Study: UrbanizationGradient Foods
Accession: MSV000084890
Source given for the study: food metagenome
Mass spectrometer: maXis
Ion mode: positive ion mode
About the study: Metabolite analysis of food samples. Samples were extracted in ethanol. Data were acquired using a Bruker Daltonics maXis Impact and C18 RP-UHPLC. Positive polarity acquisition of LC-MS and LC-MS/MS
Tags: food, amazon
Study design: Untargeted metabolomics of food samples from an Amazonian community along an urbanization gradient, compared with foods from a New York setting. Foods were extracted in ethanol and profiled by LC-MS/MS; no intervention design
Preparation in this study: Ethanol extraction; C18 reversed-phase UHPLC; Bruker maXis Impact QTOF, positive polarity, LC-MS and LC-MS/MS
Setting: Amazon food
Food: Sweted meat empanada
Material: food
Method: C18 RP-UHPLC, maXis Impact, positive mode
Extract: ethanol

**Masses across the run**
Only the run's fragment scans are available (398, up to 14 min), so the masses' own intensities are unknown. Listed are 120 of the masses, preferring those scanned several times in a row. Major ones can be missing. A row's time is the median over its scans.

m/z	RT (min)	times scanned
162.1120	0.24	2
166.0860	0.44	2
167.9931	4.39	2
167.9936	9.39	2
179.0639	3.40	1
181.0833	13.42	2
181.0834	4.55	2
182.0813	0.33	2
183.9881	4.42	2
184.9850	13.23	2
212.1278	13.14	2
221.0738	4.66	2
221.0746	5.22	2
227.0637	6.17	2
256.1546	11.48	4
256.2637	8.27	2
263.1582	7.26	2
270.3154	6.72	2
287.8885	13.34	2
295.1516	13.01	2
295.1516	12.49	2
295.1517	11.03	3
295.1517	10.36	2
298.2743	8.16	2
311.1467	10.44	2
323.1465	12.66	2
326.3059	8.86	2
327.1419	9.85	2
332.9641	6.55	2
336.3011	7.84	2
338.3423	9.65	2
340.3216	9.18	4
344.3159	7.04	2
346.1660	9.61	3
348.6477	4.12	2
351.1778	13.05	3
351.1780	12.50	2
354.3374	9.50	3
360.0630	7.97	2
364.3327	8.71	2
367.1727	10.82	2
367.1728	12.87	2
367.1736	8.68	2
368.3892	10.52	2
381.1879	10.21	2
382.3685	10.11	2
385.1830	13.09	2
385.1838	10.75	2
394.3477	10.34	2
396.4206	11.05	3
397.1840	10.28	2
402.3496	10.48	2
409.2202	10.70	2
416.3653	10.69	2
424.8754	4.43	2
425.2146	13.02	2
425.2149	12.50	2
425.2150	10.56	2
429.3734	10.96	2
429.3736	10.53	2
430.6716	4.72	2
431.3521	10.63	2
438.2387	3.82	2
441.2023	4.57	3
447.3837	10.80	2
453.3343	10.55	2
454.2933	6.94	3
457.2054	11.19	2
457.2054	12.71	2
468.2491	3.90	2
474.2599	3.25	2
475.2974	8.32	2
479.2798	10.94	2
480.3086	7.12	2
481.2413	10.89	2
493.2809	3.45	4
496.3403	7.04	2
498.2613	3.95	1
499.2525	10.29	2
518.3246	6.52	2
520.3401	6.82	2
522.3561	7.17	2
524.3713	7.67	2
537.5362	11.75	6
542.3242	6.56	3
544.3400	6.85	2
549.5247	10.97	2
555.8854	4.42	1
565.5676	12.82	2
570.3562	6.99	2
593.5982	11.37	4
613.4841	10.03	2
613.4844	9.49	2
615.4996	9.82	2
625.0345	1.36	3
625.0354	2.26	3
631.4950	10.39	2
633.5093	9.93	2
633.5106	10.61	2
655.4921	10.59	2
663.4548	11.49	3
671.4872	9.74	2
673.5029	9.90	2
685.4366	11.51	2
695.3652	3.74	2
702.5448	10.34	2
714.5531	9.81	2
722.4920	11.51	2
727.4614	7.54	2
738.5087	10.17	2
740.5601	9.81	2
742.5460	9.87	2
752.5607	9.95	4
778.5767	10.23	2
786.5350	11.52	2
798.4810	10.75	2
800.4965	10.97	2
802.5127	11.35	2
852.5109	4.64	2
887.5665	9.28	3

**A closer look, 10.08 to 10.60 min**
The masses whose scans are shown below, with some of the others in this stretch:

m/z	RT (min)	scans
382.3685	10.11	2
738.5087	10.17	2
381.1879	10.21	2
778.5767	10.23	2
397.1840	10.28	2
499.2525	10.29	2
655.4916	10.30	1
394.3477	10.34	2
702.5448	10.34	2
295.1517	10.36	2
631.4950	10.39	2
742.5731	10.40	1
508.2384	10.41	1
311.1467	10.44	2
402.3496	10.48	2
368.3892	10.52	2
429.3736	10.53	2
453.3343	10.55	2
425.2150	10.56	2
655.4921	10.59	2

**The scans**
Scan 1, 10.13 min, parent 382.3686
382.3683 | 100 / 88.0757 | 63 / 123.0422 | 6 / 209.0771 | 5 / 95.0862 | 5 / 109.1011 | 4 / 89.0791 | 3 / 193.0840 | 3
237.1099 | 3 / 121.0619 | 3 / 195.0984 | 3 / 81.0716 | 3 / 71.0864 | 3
Ion formula probably C24H48NO2+. A better scan would help confirm this. (p = 0.72).
Ranked candidates for C24H47NO2 [M+H]+: 1-morpholin-4-ylicosan-1-one, CCCCCCCCCCCCCCCCCCCC(=O)N1CCOCC1, p=0.09 | 3,7,11,15-tetramethyl-1-morpholin-4-ylhexadecan-1-one, CC(C)CCCC(C)CCCC(C)CCCC(C)CC(=O)N1CCOCC1, p=0.07 | not listed, p=0.84
Assigned peaks: 88.0757: C4H10NO+ | 95.0862: C7H11+ | 109.1011: C8H13+ | 382.3683: C24H48NO2+ (precursor)

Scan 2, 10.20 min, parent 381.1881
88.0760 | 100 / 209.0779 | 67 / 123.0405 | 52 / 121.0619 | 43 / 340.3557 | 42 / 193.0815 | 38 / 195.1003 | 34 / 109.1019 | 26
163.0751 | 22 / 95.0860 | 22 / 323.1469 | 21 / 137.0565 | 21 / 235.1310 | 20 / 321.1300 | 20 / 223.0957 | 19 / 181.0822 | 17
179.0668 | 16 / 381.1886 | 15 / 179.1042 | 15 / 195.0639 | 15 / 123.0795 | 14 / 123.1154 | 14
Mass differences fit C6H10O4 to 235.1310. Low-mass fragments fit 109.1019 C8H13+, 95.0860 C7H11+, 88.0760 C4H10NO+.

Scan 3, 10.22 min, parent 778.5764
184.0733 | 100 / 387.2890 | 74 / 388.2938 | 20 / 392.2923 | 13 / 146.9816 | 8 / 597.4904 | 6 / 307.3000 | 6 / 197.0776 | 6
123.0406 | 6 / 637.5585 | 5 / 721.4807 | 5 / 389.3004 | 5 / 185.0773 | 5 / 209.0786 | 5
Ion formula probably C45H81NO7P+. (p = 0.82). Likely class: Glycerophospholipids.
Assigned peaks: 184.0733: C5H15NO4P+ | 307.3000: C21H39O+ | 387.2890: C25H39O3+

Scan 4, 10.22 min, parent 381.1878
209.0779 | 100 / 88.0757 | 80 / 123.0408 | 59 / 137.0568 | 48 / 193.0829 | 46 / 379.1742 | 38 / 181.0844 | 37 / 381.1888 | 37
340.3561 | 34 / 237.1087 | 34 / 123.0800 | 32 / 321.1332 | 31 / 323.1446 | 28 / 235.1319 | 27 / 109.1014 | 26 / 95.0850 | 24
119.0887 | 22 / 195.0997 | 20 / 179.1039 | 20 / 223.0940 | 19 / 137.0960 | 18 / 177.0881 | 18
Ion formula probably C18H30NaO7+. The call may need more than this one scan. (p = 0.51).
Assigned peaks: 95.0850: C7H11+ | 109.1014: C8H13+ | 137.0568: C6H10NaO2+ | 137.0960: C9H13O+ | 177.0881: C9H14NaO2+ | 179.1039: C9H16NaO2+ | 193.0829: C9H14NaO3+ | 195.0997: C9H16NaO3+ | 223.0940: C10H16NaO4+ | 235.1319: C14H19O3+ | 237.1087: C11H18NaO4+ | 323.1446: C15H24NaO6+ loss of C3H6O | 381.1888: C18H30NaO7+ (precursor)

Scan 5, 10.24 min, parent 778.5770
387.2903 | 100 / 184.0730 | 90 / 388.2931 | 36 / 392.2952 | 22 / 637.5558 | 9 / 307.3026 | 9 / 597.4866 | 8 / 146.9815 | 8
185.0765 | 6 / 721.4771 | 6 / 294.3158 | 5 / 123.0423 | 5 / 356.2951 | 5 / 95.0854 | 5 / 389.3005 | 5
Ion formula probably C45H81NO7P+. (p = 0.82). Likely class: Glycerophospholipids.
Assigned peaks: 95.0854: C7H11+ | 184.0730: C5H15NO4P+ | 294.3158: C20H40N+ | 356.2951: C24H38NO+ | 387.2903: C25H39O3+ | 392.2952: C27H38NO+ | 637.5558: C43H73O3+

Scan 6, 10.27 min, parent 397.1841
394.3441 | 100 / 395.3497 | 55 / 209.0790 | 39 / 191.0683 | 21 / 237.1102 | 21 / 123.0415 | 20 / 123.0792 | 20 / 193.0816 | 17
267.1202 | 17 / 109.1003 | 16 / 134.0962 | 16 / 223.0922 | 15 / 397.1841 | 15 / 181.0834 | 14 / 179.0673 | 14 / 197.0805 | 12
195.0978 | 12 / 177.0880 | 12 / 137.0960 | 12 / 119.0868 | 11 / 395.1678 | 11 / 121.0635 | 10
Low-mass fragments fit 137.0960 C9H13O+, 134.0962 C9H12N+, 109.1003 C8H13+.

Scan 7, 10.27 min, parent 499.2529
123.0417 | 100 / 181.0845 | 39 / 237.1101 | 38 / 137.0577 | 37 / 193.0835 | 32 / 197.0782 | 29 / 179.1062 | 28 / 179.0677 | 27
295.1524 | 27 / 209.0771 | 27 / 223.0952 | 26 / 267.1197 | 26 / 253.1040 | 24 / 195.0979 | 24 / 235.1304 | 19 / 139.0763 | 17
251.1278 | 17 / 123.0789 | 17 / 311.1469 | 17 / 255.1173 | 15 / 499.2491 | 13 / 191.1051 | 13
Unassigned.

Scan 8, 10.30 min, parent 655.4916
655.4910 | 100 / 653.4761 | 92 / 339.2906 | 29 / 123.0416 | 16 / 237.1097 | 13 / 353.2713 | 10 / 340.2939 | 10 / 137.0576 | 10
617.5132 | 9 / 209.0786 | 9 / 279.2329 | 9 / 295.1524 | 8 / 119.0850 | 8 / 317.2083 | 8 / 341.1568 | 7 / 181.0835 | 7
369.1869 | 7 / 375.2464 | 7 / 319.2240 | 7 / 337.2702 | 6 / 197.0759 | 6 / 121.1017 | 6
Ion formula probably C39H68NaO6+. A better scan would help confirm this.

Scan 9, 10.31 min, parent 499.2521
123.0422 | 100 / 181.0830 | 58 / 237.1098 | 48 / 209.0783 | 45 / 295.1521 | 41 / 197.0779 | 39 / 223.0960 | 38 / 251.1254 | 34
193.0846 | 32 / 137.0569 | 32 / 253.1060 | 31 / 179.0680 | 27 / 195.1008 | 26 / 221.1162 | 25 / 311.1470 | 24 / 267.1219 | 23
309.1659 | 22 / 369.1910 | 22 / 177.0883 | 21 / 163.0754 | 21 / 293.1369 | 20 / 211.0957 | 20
Ranked ion formulas (unconfirmed): C23H40NaO10+, score 0.24.

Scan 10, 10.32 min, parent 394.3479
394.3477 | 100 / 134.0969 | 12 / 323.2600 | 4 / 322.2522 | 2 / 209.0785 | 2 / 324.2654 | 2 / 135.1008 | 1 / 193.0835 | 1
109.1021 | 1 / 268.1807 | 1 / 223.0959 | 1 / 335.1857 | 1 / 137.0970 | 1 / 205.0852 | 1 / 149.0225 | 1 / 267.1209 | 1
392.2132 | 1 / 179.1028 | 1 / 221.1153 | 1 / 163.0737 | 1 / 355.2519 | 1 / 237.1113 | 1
Tentatively DODPA, CC(C)(C)CC(C)(C)c1ccc(Nc2ccc(C(C)(C)CC(C)(C)C)cc2)cc1 (C28H43N, [M+H]+). (p = 0.67). Likely class: Benzene and substituted derivatives.
Ranked candidates for C28H43N [M+H]+: DODPA, CC(C)(C)CC(C)(C)c1ccc(Nc2ccc(C(C)(C)CC(C)(C)C)cc2)cc1, p=0.67 | CCCCCC(C)(C)c1ccc(Nc2ccc(C(C)(C)CCCCC)cc2)cc1, p=0.05 | not listed, p=0.28
Assigned peaks: 134.0969: C9H12N+ | 322.2522: C23H32N+ loss of C5H12 | 323.2600: C23H33N+• | 394.3477: C28H44N+ (precursor)

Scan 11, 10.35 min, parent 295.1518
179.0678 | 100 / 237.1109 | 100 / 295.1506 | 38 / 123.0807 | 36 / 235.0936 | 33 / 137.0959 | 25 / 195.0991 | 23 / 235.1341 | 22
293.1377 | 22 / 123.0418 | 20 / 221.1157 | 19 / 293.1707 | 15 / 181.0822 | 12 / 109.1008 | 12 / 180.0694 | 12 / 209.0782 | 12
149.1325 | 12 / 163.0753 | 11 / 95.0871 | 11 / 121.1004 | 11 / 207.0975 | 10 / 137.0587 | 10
Ion formula probably C11H23N2O7+. The call may need more than this one scan.

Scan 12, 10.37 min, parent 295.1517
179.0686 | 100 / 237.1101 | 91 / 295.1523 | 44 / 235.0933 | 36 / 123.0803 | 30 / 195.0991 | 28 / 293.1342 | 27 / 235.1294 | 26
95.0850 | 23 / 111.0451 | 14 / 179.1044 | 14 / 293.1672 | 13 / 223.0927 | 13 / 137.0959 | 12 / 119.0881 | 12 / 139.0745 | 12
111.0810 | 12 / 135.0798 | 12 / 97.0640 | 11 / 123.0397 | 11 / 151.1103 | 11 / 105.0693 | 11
Tentatively Puromycin aminonucleoside, CN(C)c1ncnc2c1ncn2C1OC(CO)C(N)C1O (C12H18N6O3, [M+H]+). The call may need more than this one scan. (p = 0.52).
Ranked candidates for C12H18N6O3 [M+H]+: Puromycin aminonucleoside, CN(C)c1ncnc2c1ncn2C1OC(CO)C(N)C1O, p=0.52 | CN(C)c1ncnc2c1ncn2C1OC(CO)C(O)C1N, p=0.03 | not listed, p=0.45
Assigned peaks: 95.0850: C7H11+ | 97.0640: C6H9O+ | 105.0693: C8H9+ | 111.0810: C7H11O+ | 139.0745: C8H11O2+ | 151.1103: C8H13N3+• | 179.0686: C8H9N3O2+• | 179.1044: C7H11N6+ | 195.0991: C7H11N6O+ | 223.0927: C8H11N6O2+ loss of C4H8O | 235.0933: C9H11N6O2+ loss of C3H8O | 235.1294: C10H15N6O+ loss of C2H4O2 | 295.1523: C12H19N6O3+ (precursor)

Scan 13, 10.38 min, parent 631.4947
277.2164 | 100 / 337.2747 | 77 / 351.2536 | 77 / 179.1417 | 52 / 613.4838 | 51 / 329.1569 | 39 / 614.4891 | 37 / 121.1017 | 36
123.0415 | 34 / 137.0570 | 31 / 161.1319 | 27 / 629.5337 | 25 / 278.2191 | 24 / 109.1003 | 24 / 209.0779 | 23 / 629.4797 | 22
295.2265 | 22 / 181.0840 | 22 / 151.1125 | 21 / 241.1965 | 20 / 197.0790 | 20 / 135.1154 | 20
Ion formula probably C39H67O6+.
Assigned peaks: 109.1003: C8H13+ | 121.1017: C9H13+ | 151.1125: C10H15O+ | 161.1319: C12H17+ | 277.2164: C18H29O2+ | 295.2265: C18H31O3+ | 337.2747: C21H37O3+ | 351.2536: C21H35O4+ | 613.4838: C39H65O5+ loss of H2O | 614.4891: C39H66O5+•

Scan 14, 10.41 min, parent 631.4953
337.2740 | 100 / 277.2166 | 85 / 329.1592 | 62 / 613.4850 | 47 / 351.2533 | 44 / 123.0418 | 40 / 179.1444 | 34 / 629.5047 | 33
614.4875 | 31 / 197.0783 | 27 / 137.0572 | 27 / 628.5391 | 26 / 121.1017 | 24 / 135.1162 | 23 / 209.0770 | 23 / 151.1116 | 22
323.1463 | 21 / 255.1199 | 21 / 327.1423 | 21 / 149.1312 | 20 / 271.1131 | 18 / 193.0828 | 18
Composition C39H67O6+; not identified further. A better scan would help confirm this.

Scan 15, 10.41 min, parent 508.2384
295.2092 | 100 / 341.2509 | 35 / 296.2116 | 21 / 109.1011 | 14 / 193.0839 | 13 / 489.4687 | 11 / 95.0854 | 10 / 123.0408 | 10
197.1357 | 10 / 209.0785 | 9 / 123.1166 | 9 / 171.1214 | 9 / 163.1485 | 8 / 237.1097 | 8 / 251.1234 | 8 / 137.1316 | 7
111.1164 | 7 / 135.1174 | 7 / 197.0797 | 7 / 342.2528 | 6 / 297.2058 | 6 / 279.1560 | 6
Low-mass fragments fit 163.1485 C12H19+, 137.1316 C10H17+, 135.1174 C10H15+, 123.1166 C9H15+, 111.1164 C8H15+, 109.1011 C8H13+, 95.0854 C7H11+.

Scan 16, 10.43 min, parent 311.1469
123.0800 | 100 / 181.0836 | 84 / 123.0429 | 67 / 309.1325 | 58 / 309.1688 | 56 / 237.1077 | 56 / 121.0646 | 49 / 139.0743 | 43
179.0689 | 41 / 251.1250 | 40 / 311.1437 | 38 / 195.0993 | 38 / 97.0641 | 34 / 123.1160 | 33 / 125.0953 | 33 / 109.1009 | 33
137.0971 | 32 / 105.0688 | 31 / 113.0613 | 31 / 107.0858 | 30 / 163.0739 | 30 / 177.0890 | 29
Ion formula probably C14H24NaO6+. A better scan would help confirm this. (p = 0.78).
Assigned peaks: 97.0641: C6H9O+ | 105.0688: C8H9+ | 107.0858: C8H11+ | 109.1009: C8H13+ | 121.0646: C8H9O+ | 123.1160: C9H15+ | 125.0953: C8H13O+ | 139.0743: C8H11O2+ | 177.0890: C9H14NaO2+ | 181.0836: C8H14NaO3+ | 195.0993: C9H16NaO3+ | 251.1250: C12H20NaO4+ loss of C2H4O2 | 311.1437: C14H24NaO6+ (precursor)

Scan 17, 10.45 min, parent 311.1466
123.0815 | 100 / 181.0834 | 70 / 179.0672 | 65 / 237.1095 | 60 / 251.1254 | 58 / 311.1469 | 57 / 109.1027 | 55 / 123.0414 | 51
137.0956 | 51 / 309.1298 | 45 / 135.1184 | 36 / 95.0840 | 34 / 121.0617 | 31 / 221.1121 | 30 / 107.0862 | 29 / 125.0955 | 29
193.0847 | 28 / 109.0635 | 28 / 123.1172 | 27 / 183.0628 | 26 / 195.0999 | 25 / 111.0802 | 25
Ion formula probably C14H24NaO6+. (p = 0.80).
Assigned peaks: 107.0862: C8H11+ | 111.0802: C7H11O+ | 121.0617: C6H10NaO+ | 123.1172: C9H15+ | 125.0955: C8H13O+ | 137.0956: C9H13O+ | 179.0672: C8H12NaO3+ | 181.0834: C8H14NaO3+ | 183.0628: C7H12NaO4+ | 193.0847: C11H13O3+ | 195.0999: C9H16NaO3+ | 237.1095: C11H18NaO4+ loss of C3H6O2 | 251.1254: C12H20NaO4+ loss of C2H4O2 | 311.1469: C14H24NaO6+ (precursor)

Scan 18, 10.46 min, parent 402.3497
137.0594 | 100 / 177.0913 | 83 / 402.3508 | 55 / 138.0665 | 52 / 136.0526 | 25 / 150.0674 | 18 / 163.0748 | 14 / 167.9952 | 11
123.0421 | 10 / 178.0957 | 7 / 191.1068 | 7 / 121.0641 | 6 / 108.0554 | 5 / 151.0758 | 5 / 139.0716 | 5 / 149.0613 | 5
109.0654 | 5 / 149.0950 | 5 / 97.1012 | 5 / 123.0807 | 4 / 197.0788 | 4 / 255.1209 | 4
Ranked ion formulas (unconfirmed): C23H49NO2P+, score 0.09. Low-mass fragments fit 151.0758 C9H11O2+.

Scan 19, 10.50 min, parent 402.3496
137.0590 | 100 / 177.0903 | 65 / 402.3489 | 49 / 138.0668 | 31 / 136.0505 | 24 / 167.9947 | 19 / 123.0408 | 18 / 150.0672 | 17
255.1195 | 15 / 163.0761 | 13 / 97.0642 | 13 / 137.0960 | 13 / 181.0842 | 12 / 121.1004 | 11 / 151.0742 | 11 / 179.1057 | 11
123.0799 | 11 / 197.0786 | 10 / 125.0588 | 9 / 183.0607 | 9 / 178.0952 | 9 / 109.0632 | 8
Low-mass fragments fit 137.0960 C9H13O+, 121.1004 C9H13+.

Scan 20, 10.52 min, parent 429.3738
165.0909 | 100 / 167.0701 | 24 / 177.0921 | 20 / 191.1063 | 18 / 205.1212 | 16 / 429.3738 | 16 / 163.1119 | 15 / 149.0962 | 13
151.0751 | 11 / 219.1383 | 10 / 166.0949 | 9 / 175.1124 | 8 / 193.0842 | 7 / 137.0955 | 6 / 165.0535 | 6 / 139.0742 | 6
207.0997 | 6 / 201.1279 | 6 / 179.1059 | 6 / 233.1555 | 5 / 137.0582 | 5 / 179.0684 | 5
Ion formula probably C29H49O2+. (p = 0.58).
Assigned peaks: 137.0955: C9H13O+ | 139.0742: C8H11O2+ | 149.0962: C10H13O+ | 151.0751: C9H11O2+ | 163.1119: C11H15O+ | 165.0909: C10H13O2+ | 175.1124: C12H15O+ | 179.1059: C11H15O2+ | 191.1063: C12H15O2+ | 201.1279: C14H17O+ | 205.1212: C13H17O2+ | 219.1383: C14H19O2+ | 429.3738: C29H49O2+ (precursor)

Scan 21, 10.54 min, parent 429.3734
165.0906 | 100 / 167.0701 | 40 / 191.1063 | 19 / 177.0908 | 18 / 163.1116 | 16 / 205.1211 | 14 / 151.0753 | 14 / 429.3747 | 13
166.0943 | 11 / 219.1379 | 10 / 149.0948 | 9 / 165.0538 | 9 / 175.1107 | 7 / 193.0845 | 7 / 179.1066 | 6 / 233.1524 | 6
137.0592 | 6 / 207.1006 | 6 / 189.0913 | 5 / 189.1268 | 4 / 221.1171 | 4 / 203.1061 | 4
Ion formula probably C29H49O2+. (p = 0.58).
Assigned peaks: 137.0592: C8H9O2+ | 151.0753: C9H11O2+ | 163.1116: C11H15O+ | 165.0906: C10H13O2+ | 175.1107: C12H15O+ | 177.0908: C11H13O2+ | 179.1066: C11H15O2+ | 189.0913: C12H13O2+ | 189.1268: C13H17O+ | 191.1063: C12H15O2+ | 203.1061: C13H15O2+ | 205.1211: C13H17O2+ | 219.1379: C14H19O2+ | 233.1524: C15H21O2+ | 429.3747: C29H49O2+ (precursor)

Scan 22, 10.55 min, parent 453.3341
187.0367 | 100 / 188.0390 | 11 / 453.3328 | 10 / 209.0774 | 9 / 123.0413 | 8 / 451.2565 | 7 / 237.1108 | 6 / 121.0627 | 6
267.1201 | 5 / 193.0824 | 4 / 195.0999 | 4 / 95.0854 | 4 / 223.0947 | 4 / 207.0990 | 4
Ion formula probably C28H46NaO3+. Another ion of the same compound would help confirm this. (p = 0.68).
Assigned peaks: 95.0854: C7H11+ | 121.0627: C6H10NaO+ | 187.0367: C9H8NaO3+ | 193.0824: C9H14NaO3+ | 195.0999: C9H16NaO3+ | 207.0990: C10H16NaO3+ | 453.3328: C28H46NaO3+ (precursor)

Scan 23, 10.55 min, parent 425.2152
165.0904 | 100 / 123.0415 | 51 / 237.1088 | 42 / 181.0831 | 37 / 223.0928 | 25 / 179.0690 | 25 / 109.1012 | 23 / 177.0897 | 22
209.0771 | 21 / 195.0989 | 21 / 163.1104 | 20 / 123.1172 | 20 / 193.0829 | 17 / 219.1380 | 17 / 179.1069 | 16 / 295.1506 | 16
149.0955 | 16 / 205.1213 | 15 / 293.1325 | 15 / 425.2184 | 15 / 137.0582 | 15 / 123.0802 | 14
Ion formula probably C20H34NaO8+. A better scan would help confirm this. (p = 0.68).
Assigned peaks: 109.1012: C8H13+ | 123.1172: C9H15+ | 149.0955: C10H13O+ | 165.0904: C10H13O2+ | 179.0690: C10H11O3+ | 179.1069: C11H15O2+ | 181.0831: C8H14NaO3+ | 193.0829: C9H14NaO3+ | 195.0989: C9H16NaO3+ | 205.1213: C13H17O2+ | 219.1380: C14H19O2+ | 223.0928: C10H16NaO4+ | 237.1088: C11H18NaO4+ | 295.1506: C14H24NaO5+ | 425.2184: C20H34NaO8+ (precursor)

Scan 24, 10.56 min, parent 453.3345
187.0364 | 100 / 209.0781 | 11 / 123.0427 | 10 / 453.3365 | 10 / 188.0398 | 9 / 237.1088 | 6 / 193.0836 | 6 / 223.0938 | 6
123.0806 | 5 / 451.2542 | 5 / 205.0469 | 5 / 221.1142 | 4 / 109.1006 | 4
Ion formula probably C28H46NaO3+. Another ion of the same compound would help confirm this. (p = 0.69).
Assigned peaks: 109.1006: C8H13+ | 187.0364: C9H8NaO3+ | 193.0836: C9H14NaO3+ | 221.1142: C11H18NaO3+ | 453.3365: C28H46NaO3+ (precursor)

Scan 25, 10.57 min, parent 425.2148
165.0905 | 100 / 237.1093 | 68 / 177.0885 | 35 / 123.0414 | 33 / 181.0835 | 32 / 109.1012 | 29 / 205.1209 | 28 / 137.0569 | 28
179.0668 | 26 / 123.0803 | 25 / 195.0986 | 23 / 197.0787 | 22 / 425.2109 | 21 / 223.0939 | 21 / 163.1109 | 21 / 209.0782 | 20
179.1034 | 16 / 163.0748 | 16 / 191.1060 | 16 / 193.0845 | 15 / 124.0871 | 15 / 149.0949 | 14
Ion formula probably C20H34NaO8+. A better scan would help confirm this. (p = 0.66).
Assigned peaks: 109.1012: C8H13+ | 137.0569: C6H10NaO2+ | 149.0949: C10H13O+ | 163.0748: C10H11O2+ | 163.1109: C11H15O+ | 165.0905: C10H13O2+ | 177.0885: C9H14NaO2+ | 179.0668: C8H12NaO3+ | 179.1034: C9H16NaO2+ | 181.0835: C8H14NaO3+ | 191.1060: C12H15O2+ | 193.0845: C11H13O3+ | 195.0986: C9H16NaO3+ | 197.0787: C8H14NaO4+ | 205.1209: C13H17O2+ | 223.0939: C10H16NaO4+ | 237.1093: C11H18NaO4+ | 425.2109: C20H34NaO8+ (precursor)

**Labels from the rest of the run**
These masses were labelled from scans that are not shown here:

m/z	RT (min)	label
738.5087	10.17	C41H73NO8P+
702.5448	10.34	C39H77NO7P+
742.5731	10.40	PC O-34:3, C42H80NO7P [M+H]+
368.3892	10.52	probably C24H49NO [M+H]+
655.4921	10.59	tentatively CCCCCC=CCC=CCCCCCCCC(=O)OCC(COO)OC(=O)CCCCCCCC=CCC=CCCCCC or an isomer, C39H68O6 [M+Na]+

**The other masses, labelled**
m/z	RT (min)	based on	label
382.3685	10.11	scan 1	tentatively C24H48NO2+
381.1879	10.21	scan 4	tentatively C18H30NaO7+
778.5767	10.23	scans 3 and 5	tentatively C45H81NO7P+
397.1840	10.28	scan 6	not assigned
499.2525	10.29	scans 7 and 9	not assigned
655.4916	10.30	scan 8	tentatively C39H68NaO6+
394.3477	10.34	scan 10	tentatively DODPA, C28H43N [M+H]+, usually a lab contaminant
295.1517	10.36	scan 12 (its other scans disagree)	tentatively Puromycin aminonucleoside, C12H18N6O3 [M+H]+
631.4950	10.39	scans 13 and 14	tentatively C39H67O6+
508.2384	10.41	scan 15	not assigned
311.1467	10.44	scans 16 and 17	tentatively C14H24NaO6+
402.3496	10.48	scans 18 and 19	not assigned
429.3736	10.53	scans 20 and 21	tentatively C29H49O2+
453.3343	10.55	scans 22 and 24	tentatively C28H46NaO3+
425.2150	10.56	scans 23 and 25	tentatively C20H34NaO8+